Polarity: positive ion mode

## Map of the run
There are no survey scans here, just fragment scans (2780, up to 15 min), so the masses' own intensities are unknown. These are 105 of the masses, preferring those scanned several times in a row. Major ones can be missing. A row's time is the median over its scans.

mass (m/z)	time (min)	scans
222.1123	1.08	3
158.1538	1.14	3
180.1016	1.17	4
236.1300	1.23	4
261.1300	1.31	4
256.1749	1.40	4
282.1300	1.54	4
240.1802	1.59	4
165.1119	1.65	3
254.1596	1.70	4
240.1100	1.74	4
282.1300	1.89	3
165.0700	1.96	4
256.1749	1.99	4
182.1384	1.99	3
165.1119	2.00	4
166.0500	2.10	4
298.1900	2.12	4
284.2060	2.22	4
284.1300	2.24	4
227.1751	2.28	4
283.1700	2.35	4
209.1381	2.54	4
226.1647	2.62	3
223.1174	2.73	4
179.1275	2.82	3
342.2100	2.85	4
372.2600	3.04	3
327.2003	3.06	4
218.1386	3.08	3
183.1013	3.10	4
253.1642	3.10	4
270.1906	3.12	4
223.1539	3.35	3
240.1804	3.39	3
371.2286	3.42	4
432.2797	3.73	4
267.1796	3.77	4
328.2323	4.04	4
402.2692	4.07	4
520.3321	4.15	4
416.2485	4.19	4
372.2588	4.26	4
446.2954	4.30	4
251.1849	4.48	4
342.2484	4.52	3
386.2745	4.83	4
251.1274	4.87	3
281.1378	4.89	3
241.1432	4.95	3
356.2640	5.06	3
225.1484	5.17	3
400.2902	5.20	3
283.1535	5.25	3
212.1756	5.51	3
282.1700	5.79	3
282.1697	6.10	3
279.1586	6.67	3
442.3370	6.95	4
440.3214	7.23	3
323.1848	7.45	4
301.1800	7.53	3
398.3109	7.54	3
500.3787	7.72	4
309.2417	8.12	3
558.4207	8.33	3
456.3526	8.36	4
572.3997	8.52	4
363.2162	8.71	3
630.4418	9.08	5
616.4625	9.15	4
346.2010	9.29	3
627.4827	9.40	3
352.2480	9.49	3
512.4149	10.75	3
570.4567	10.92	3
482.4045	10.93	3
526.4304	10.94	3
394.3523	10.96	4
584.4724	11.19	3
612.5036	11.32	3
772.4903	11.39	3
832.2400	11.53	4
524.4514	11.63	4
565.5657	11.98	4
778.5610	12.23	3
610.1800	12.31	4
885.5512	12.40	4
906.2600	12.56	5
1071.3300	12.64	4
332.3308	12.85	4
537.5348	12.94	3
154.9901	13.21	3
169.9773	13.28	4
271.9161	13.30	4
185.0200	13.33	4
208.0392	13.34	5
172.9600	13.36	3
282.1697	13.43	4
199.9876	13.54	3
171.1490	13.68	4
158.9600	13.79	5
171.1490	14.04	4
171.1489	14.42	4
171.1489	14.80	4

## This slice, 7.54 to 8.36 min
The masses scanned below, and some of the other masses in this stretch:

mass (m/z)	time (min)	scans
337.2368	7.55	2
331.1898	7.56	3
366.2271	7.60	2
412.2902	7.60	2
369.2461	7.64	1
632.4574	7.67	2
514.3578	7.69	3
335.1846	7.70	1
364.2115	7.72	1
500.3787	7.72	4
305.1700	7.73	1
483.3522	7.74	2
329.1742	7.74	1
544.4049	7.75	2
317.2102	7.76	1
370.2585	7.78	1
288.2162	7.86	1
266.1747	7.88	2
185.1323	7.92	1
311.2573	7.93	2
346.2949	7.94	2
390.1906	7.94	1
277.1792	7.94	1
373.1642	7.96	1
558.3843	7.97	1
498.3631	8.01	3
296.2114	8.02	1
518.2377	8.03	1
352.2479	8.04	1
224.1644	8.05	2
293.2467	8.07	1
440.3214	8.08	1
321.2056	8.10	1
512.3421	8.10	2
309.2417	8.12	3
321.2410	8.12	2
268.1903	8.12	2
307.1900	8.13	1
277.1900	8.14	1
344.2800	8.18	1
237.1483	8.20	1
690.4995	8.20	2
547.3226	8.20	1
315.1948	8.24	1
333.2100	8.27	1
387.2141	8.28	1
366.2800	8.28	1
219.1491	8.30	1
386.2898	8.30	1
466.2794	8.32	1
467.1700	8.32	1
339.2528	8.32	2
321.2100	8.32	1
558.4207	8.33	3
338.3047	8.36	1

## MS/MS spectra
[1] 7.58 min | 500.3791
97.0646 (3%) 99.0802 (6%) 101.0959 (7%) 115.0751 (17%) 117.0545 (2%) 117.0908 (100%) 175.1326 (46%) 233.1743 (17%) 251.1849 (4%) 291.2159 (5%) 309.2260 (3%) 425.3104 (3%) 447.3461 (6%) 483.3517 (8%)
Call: Likely PPG (8), CC(O)COC(C)COC(C)COC(C)COC(C)COC(C)COC(C)COC(C)CO (C24H50O9, [M+NH4]+). Estimated probability 0.76. Class: Organooxygen compounds.
Chance of each structure for C24H50O9 [M+NH4]+: PPG (8), CC(O)COC(C)COC(C)COC(C)COC(C)COC(C)COC(C)COC(C)CO: 76%; OCCCOCCCOCCCOCCCOCCCOCCCOCCCOCCCO: 5%; CC(O)COC(C)COC(C)COC(C)COCC(C)OCC(C)OCC(C)OCC(C)O: 4%; none of these: 15%
Annotated peaks: 483.3517: C24H51O9+; 233.1743: C12H25O4+; 175.1326: C9H19O3+; 117.0908: C6H13O2+; 115.0751: C6H11O2+; 101.0959: C6H13O+; 99.0802: C6H11O+

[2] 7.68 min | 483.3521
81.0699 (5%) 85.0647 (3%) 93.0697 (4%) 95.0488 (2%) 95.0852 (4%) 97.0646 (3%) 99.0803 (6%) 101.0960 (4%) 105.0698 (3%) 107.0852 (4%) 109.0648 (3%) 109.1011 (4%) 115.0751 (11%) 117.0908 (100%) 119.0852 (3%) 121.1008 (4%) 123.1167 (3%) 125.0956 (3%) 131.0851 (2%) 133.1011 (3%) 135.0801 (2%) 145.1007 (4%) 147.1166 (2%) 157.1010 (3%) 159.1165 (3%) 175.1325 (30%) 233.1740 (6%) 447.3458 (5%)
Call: Appears at about the same time as scan 1, and together they fit one molecule, C24H50O9, as [M+NH4]+ there and [M+H]+ here. Likely PPG (8), CC(O)COC(C)COC(C)COC(C)COC(C)COC(C)COC(C)COC(C)CO or a close isomer (C24H50O9, [M+H]+). Estimated probability 0.89. Class: Organooxygen compounds.
Chance of each structure for C24H50O9 [M+H]+: PPG (8), CC(O)COC(C)COC(C)COC(C)COC(C)COC(C)COC(C)COC(C)CO: 32%; CC(O)COC(C)COC(C)COC(C)COCC(C)OCC(C)OCC(C)OCC(C)O: 6%; none of these: 62%
Annotated peaks: 233.1740: C12H25O4+; 175.1325: C9H19O3+; 117.0908: C6H13O2+; 115.0751: C6H11O2+; 107.0852: C8H11+; 99.0803: C6H11O+; 95.0852: C7H11+; 81.0699: C6H9+

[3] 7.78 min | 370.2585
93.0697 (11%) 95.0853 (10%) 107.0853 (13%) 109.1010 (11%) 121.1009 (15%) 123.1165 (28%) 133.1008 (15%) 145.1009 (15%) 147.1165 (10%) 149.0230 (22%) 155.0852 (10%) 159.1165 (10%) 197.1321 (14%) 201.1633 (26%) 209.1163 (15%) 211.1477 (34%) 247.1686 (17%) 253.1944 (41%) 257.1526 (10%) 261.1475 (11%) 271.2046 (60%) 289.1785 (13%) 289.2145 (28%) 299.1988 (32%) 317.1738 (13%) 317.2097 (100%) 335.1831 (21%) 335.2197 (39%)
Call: C20H36NO5+; most likely C20H32O5 as [M+NH4]+. No structure assigned. Estimated probability 0.97.
Annotated peaks: 317.2097: C20H29O3+; 289.1785: C18H25O3+; 271.2046: C19H27O+; 257.1526: C17H21O2+; 253.1944: C19H25+; 209.1163: C12H17O3+; 201.1633: C15H21+; 197.1321: C15H17+; 155.0852: C12H11+; 149.0230: C8H5O3+; 123.1165: C9H15+; 109.1010: C8H13+; 107.0853: C8H11+; 95.0853: C7H11+; 93.0697: C7H9+

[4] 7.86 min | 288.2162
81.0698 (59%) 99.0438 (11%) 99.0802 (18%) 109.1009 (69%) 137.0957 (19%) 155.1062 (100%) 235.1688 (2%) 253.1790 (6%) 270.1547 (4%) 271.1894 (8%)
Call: Ion formula C15H30NO4+; adduct and structure open. Estimated probability 1.00.
Annotated peaks: 271.1894: C15H27O4+; 253.1790: C15H25O3+; 155.1062: C9H15O2+; 137.0957: C9H13O+; 109.1009: C8H13+; 99.0802: C6H11O+; 99.0438: C5H7O2+; 81.0698: C6H9+

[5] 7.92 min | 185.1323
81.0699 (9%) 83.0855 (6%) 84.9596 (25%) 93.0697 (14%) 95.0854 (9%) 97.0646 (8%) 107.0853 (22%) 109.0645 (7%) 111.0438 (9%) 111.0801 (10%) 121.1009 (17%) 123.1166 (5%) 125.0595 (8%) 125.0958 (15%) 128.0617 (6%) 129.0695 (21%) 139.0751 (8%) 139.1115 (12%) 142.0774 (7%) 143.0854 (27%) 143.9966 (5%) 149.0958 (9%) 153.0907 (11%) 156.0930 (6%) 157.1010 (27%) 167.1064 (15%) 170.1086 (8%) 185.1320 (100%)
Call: Ion formula C14H17+; adduct and structure open. Estimated probability 0.94.
Annotated peaks: 185.1320: C14H17+ precursor; 170.1086: C13H14+•; 157.1010: C12H13+; 156.0930: C12H12+•; 143.0854: C11H11+; 142.0774: C11H10+•; 129.0695: C10H9+; 128.0617: C10H8+•; 107.0853: C8H11+; 95.0854: C7H11+; 93.0697: C7H9+; 83.0855: C6H11+; 81.0699: C6H9+

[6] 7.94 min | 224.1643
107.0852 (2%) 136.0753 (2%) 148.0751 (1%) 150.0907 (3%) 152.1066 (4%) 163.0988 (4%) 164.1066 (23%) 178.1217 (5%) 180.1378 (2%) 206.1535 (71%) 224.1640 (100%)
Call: C13H22NO2+; most likely C13H21NO2 as [M+H]+. No structure assigned. Estimated probability 0.86.
Annotated peaks: 224.1640: C13H22NO2+ precursor; 206.1535: C13H20NO+; 178.1217: C11H16NO+; 164.1066: C10H14NO+; 152.1066: C9H14NO+; 150.0907: C9H12NO+

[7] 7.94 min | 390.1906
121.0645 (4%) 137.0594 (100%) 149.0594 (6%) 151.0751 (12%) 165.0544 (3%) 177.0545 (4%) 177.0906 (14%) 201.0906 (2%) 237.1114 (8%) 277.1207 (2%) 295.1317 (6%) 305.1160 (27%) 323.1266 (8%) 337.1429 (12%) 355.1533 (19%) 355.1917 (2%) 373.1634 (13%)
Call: Level 2: arctigenin | C21H24O6 | [M+NH4]+ | COc1cc(CC2C(=O)OCC2Cc2ccc(OC)c(OC)c2)ccc1O A positional isomer or stereoisomer could give the same spectrum. Compound class: Furanoid lignans.
Annotated peaks: 373.1634: C21H25O6+; 355.1533: C21H23O5+; 337.1429: C21H21O4+; 323.1266: C20H19O4+; 305.1160: C20H17O3+; 295.1317: C19H19O3+; 277.1207: C19H17O2+; 237.1114: C13H17O4+; 201.0906: C13H13O2+; 177.0906: C11H13O2+; 165.0544: C9H9O3+; 151.0751: C9H11O2+; 149.0594: C9H9O2+; 137.0594: C8H9O2+; 121.0645: C8H9O+ methoxybenzyl

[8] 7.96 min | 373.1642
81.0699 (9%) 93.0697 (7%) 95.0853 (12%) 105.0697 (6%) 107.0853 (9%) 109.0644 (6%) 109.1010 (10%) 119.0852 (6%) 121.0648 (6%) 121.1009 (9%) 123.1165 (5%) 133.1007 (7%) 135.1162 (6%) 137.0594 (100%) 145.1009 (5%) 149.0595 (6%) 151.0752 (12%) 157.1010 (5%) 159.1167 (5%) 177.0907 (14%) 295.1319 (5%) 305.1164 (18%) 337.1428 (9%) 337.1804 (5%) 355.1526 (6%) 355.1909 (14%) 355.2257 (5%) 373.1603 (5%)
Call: Elutes with scan 7, and the two masses fit one molecule, C21H24O6, as [M+NH4]+ there and [M+H]+ here. So this ion is probably C21H25O6+.
Annotated peaks: 373.1603: C21H25O6+ precursor; 355.1526: C21H23O5+; 337.1428: C21H21O4+; 305.1164: C20H17O3+; 295.1319: C19H19O3+; 177.0907: C11H13O2+; 157.1010: C12H13+; 151.0752: C9H11O2+; 149.0595: C9H9O2+; 137.0594: C8H9O2+; 135.1162: C10H15+; 123.1165: C9H15+; 121.0648: C8H9O+; 119.0852: C9H11+; 109.1010: C8H13+; 109.0644: C7H9O+; 107.0853: C8H11+; 105.0697: C8H9+; 95.0853: C7H11+; 93.0697: C7H9+; 81.0699: C6H9+

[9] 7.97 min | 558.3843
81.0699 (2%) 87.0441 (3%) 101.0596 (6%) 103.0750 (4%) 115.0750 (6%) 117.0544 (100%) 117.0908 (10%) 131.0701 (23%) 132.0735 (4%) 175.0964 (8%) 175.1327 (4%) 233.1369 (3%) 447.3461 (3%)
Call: C26H56NO11+; most likely C26H52O11 as [M+NH4]+. No structure assigned. Estimated probability 0.97.
Chance of each structure for C26H52O11 [M+NH4]+: CC(O)COC(C)COC(C)COC(C)COC(C)COC(C)COC(C)COC(C)COCC(=O)O (in silico): 9%; CC(CO)OCC(C)OCC(C)OCC(C)OCC(C)OCC(C)OCC(C)OCC(C)OCC(=O)O (in silico): 3%; none of these: 88%
Annotated peaks: 175.1327: C9H19O3+; 175.0964: C8H15O4+; 131.0701: C6H11O3+; 117.0908: C6H13O2+; 117.0544: C5H9O3+; 115.0750: C6H11O2+; 101.0596: C5H9O2+

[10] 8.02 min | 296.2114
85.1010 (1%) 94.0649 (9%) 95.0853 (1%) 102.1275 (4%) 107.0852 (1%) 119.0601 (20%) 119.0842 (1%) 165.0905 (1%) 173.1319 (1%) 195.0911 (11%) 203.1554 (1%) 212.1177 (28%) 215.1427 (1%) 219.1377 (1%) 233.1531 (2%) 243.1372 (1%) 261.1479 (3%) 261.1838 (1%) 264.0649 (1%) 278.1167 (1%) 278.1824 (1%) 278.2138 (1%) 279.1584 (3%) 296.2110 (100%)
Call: C19H26N3+; most likely C19H25N3 as [M+H]+. No structure assigned. Estimated probability 0.91.
Annotated peaks: 296.2110: C19H26N3+ precursor; 212.1177: C13H14N3+; 195.0911: C13H11N2+; 119.0601: C7H7N2+; 102.1275: C6H16N+; 94.0649: C6H8N+; 85.1010: C6H13+

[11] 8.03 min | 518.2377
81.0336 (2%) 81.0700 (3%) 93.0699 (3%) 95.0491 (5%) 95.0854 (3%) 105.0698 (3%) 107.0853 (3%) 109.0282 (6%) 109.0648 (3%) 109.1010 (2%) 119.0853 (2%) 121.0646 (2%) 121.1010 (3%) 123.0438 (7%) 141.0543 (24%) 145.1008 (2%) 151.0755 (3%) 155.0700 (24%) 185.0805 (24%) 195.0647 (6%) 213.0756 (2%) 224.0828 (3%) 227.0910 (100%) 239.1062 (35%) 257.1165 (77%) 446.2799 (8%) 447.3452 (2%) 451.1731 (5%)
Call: Formula candidates: C27H36NO9+, score 0.82. Top candidate: [M+NH4]+ of C27H32O9. If C27H36NO9+: fragment formulas: 451.1731 C26H27O7+, 257.1165 C16H17O3+, 239.1062 C16H15O2+, 227.0910 C11H15O5+, 195.0647 C10H11O4+, 185.0805 C9H13O4+, 155.0700 C8H11O3+, 141.0543 C7H9O3+, 123.0438 C7H7O2+, 109.0282 C6H5O2+, 95.0491 C6H7O+.

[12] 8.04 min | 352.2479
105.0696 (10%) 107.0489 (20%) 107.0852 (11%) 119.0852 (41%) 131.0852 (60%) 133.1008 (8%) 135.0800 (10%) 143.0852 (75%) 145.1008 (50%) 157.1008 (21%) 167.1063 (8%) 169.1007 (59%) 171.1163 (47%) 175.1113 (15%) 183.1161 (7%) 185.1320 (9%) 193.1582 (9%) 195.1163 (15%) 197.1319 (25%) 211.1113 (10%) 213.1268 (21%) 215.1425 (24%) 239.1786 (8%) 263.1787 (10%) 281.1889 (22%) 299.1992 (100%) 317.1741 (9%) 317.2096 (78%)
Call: C20H34NO4+; most likely C20H30O4 as [M+NH4]+. No structure assigned. Estimated probability 0.98.
Annotated peaks: 317.2096: C20H29O3+; 299.1992: C20H27O2+; 281.1889: C20H25O+; 263.1787: C20H23+; 239.1786: C18H23+; 193.1582: C13H21O+; 185.1320: C14H17+; 183.1161: C14H15+; 175.1113: C12H15O+; 171.1163: C13H15+; 169.1007: C13H13+; 167.1063: C10H15O2+; 157.1008: C12H13+; 143.0852: C11H11+; 135.0800: C9H11O+; 131.0852: C10H11+; 119.0852: C9H11+; 107.0852: C8H11+; 107.0489: C7H7O+; 105.0696: C8H9+

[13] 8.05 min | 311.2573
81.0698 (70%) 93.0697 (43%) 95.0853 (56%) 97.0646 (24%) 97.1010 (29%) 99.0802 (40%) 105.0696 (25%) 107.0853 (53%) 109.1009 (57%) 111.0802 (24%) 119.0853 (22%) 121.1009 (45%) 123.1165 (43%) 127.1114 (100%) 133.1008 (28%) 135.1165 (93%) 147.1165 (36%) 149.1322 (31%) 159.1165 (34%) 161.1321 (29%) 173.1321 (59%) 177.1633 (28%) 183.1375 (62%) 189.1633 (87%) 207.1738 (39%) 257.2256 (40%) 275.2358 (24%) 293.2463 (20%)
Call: Ion formula C19H35O3+; adduct and structure open. Estimated probability 0.99.
Annotated peaks: 293.2463: C19H33O2+; 275.2358: C19H31O+; 257.2256: C19H29+; 207.1738: C14H23O+; 183.1375: C11H19O2+; 177.1633: C13H21+; 161.1321: C12H17+; 149.1322: C11H17+; 135.1165: C10H15+; 127.1114: C8H15O+; 123.1165: C9H15+; 119.0853: C9H11+; 111.0802: C7H11O+; 109.1009: C8H13+; 107.0853: C8H11+; 105.0696: C8H9+; 99.0802: C6H11O+; 97.1010: C7H13+; 97.0646: C6H9O+; 95.0853: C7H11+; 93.0697: C7H9+; 81.0698: C6H9+

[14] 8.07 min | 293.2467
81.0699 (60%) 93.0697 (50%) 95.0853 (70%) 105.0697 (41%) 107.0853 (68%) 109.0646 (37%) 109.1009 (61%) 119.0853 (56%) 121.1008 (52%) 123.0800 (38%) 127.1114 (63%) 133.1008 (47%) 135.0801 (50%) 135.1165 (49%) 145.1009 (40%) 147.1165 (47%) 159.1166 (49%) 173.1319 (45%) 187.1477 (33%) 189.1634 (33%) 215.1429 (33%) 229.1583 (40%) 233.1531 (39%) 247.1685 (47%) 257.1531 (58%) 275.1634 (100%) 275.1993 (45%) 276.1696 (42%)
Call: C19H33O2+; most likely C19H32O2 as [M+H]+. No structure assigned. Estimated probability 0.94.
Annotated peaks: 189.1634: C14H21+; 135.1165: C10H15+; 135.0801: C9H11O+; 127.1114: C8H15O+; 123.0800: C8H11O+; 119.0853: C9H11+; 109.1009: C8H13+; 109.0646: C7H9O+; 107.0853: C8H11+; 105.0697: C8H9+; 95.0853: C7H11+; 93.0697: C7H9+; 81.0699: C6H9+

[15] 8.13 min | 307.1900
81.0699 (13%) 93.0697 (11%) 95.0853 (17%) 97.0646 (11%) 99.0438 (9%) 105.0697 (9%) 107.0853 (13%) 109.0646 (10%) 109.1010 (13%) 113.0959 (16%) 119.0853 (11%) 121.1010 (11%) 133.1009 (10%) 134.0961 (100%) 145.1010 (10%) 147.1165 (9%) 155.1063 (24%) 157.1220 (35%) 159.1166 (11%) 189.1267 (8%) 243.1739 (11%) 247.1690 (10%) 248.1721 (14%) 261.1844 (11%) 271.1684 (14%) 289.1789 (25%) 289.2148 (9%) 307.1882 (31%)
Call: Ion formula C18H27O4+; adduct and structure open. Estimated probability 0.99.
Annotated peaks: 307.1882: C18H27O4+ precursor; 289.1789: C18H25O3+; 271.1684: C18H23O2+; 261.1844: C17H25O2+; 247.1690: C16H23O2+; 243.1739: C17H23O+; 189.1267: C13H17O+; 157.1220: C9H17O2+; 155.1063: C9H15O2+; 119.0853: C9H11+; 113.0959: C7H13O+; 109.1010: C8H13+; 109.0646: C7H9O+; 107.0853: C8H11+; 105.0697: C8H9+; 99.0438: C5H7O2+; 97.0646: C6H9O+; 95.0853: C7H11+; 93.0697: C7H9+; 81.0699: C6H9+

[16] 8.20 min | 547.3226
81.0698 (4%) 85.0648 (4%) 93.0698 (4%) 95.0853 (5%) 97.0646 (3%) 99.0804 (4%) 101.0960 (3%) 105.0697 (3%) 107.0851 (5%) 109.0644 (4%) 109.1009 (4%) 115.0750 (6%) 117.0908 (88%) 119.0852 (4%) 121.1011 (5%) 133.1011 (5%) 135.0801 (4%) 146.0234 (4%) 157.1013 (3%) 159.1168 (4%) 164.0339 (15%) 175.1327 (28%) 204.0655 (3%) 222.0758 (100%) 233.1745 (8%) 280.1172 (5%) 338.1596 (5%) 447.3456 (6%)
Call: Small ions: 117.0908 C6H13O2+, 115.0750 C6H11O2+, 107.0851 C8H11+, 95.0853 C7H11+.

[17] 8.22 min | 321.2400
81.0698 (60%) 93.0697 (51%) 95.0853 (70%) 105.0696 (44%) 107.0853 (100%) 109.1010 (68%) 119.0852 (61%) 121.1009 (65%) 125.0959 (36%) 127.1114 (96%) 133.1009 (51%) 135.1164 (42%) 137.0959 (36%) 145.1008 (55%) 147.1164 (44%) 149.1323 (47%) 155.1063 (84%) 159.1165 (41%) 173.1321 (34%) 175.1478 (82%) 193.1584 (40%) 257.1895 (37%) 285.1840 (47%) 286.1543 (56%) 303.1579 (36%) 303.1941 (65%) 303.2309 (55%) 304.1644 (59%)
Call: Small ions: 155.1063 C9H15O2+, 127.1114 C8H15O+, 125.0959 C8H13O+, 119.0852 C9H11+, 109.1010 C8H13+, 107.0853 C8H11+, 105.0696 C8H9+, 95.0853 C7H11+, 93.0697 C7H9+, 81.0698 C6H9+. Formula candidates: C18H34NaO3+, score 0.09.

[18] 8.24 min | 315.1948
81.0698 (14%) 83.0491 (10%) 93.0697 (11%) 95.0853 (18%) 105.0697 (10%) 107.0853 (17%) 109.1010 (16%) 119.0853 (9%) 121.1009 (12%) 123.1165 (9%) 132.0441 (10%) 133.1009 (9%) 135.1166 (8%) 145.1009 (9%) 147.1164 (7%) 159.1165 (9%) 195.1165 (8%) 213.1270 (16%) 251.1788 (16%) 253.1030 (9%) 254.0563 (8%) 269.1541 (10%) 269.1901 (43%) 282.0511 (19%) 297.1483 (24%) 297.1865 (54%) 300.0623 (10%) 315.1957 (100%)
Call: Ion formula C20H27O3+; adduct and structure open. Estimated probability 1.00.
Annotated peaks: 315.1957: C20H27O3+ precursor; 269.1901: C19H25O+; 251.1788: C19H23+; 213.1270: C15H17O+; 195.1165: C15H15+; 135.1166: C10H15+; 123.1165: C9H15+; 119.0853: C9H11+; 109.1010: C8H13+; 107.0853: C8H11+; 105.0697: C8H9+; 95.0853: C7H11+; 93.0697: C7H9+; 83.0491: C5H7O+; 81.0698: C6H9+

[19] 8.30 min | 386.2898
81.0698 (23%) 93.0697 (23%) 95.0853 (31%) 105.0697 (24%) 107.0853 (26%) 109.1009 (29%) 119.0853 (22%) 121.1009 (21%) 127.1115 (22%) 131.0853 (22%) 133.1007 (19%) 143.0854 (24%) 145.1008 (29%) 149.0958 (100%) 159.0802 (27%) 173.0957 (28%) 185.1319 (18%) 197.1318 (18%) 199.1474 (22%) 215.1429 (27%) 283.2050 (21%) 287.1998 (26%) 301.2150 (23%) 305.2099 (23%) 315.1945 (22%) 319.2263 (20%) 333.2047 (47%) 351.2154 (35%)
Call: Best ion formula, uncertain: C21H40NO5+. Estimated probability 0.69.
Chance of each structure for C21H36O5 [M+NH4]+: Beta-Cortol, CC12CCC(O)CC1CCC1C2C(O)CC2(C)C1CCC2(O)C(O)CO: 25%; none of these: 75%
Annotated peaks: 319.2263: C20H31O3+; 305.2099: C19H29O3+; 301.2150: C20H29O2+; 287.1998: C19H27O2+; 283.2050: C20H27O+; 199.1474: C15H19+; 197.1318: C15H17+; 185.1319: C14H17+; 173.0957: C12H13O+; 159.0802: C11H11O+; 149.0958: C10H13O+; 143.0854: C11H11+; 131.0853: C10H11+; 127.1115: C8H15O+; 119.0853: C9H11+; 109.1009: C8H13+; 107.0853: C8H11+; 105.0697: C8H9+; 95.0853: C7H11+; 93.0697: C7H9+; 81.0698: C6H9+

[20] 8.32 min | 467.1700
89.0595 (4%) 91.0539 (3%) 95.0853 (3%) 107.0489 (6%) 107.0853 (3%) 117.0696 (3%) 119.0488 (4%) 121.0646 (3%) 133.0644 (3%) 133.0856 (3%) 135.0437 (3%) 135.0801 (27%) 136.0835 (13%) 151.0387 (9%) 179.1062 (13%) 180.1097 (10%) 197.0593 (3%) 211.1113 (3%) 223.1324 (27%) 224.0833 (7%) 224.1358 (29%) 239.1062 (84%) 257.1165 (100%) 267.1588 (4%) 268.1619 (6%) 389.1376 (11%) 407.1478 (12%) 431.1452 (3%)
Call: Precursor loses C2H4O2 to 407.1478. Small ions: 135.0801 C9H11O+, 107.0489 C7H7O+.

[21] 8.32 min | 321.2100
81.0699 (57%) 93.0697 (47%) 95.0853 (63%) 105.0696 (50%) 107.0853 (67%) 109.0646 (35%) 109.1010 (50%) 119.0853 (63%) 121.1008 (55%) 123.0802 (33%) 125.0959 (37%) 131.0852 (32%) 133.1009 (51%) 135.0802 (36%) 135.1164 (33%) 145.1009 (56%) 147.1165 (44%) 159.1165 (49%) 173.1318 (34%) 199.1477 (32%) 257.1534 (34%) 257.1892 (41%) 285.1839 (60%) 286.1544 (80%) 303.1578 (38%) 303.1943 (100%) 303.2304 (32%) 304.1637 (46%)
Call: Small ions: 173.1318 C13H17+, 135.1164 C10H15+, 131.0852 C10H11+, 119.0853 C9H11+, 109.1010 C8H13+, 109.0646 C7H9O+, 107.0853 C8H11+, 105.0696 C8H9+, 95.0853 C7H11+, 93.0697 C7H9+, 81.0699 C6H9+.

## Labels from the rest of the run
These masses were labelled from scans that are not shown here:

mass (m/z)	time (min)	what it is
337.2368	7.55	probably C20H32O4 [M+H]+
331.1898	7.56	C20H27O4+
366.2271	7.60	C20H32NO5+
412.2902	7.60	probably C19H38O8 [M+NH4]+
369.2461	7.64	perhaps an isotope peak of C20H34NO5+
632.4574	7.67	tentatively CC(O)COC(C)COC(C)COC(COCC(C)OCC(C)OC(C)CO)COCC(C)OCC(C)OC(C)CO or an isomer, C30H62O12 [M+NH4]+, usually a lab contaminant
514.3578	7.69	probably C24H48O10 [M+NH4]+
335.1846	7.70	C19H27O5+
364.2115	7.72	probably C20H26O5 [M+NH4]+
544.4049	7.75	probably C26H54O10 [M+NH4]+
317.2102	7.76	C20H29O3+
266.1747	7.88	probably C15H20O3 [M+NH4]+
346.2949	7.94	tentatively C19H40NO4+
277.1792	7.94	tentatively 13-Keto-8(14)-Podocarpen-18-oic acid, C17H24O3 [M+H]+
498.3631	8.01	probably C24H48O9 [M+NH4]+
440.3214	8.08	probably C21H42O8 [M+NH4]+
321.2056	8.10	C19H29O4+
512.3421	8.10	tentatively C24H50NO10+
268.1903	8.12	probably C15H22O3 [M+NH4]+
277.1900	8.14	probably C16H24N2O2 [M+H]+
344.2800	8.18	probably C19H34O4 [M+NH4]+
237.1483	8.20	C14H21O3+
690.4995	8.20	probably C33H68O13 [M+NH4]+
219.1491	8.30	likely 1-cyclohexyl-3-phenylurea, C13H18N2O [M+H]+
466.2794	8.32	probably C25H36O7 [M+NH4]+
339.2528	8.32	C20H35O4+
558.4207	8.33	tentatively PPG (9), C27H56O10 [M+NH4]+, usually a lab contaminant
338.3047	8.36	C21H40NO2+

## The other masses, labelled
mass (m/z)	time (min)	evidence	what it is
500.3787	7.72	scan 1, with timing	probably [M+NH4]+ of the molecule that gives 483.3522 (likely PPG (8) or an isomer), usually a lab contaminant
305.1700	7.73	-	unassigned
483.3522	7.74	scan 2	likely PPG (8) or an isomer, C24H50O9 [M+H]+, usually a lab contaminant
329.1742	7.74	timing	probably [M+H-H2O]+ of the molecule that gives 364.2115 (C20H26O5)
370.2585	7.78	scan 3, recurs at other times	probably C20H32O5 [M+NH4]+ (perhaps background, or a peak's tail)
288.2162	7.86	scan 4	C15H30NO4+
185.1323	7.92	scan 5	C14H17+
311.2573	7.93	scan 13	C19H35O3+
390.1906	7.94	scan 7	putatively arctigenin, C21H24O6 [M+NH4]+
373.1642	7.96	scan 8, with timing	probably [M+H]+ of the molecule that gives 390.1906 (putatively arctigenin)
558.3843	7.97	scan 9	probably C26H52O11 [M+NH4]+
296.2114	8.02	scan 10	probably C19H25N3 [M+H]+
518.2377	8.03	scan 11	unassigned
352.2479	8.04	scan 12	probably C20H30O4 [M+NH4]+
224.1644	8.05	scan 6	probably C13H21NO2 [M+H]+
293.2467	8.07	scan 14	probably C19H32O2 [M+H]+
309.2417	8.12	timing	probably [M+H-H2O]+ of the molecule that gives 344.2800 (C19H34O4)
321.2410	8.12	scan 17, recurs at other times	unassigned (perhaps background, or a peak's tail)
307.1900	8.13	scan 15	C18H27O4+
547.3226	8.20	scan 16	unassigned
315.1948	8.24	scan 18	C20H27O3+
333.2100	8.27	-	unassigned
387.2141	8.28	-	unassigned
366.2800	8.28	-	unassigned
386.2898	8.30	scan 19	tentatively C21H40NO5+
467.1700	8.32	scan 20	unassigned
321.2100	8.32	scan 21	unassigned

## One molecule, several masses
- At 7.72 min, 2 masses probably come from one molecule, C20H26O5: 364.2115 [M+NH4]+ and 329.1742 [M+H-H2O]+.
- At 7.74 min, 2 masses probably come from one molecule, likely PPG (8) or an isomer (C24H50O9), usually a lab contaminant: 483.3522 [M+H]+ and 500.3787 [M+NH4]+.
- At 7.94 min, 2 masses probably come from one molecule, putatively arctigenin (C21H24O6): 390.1906 [M+NH4]+ and 373.1642 [M+H]+.
- At 8.18 min, 2 masses probably come from one molecule, C19H34O4: 344.2800 [M+NH4]+ and 309.2417 [M+H-H2O]+.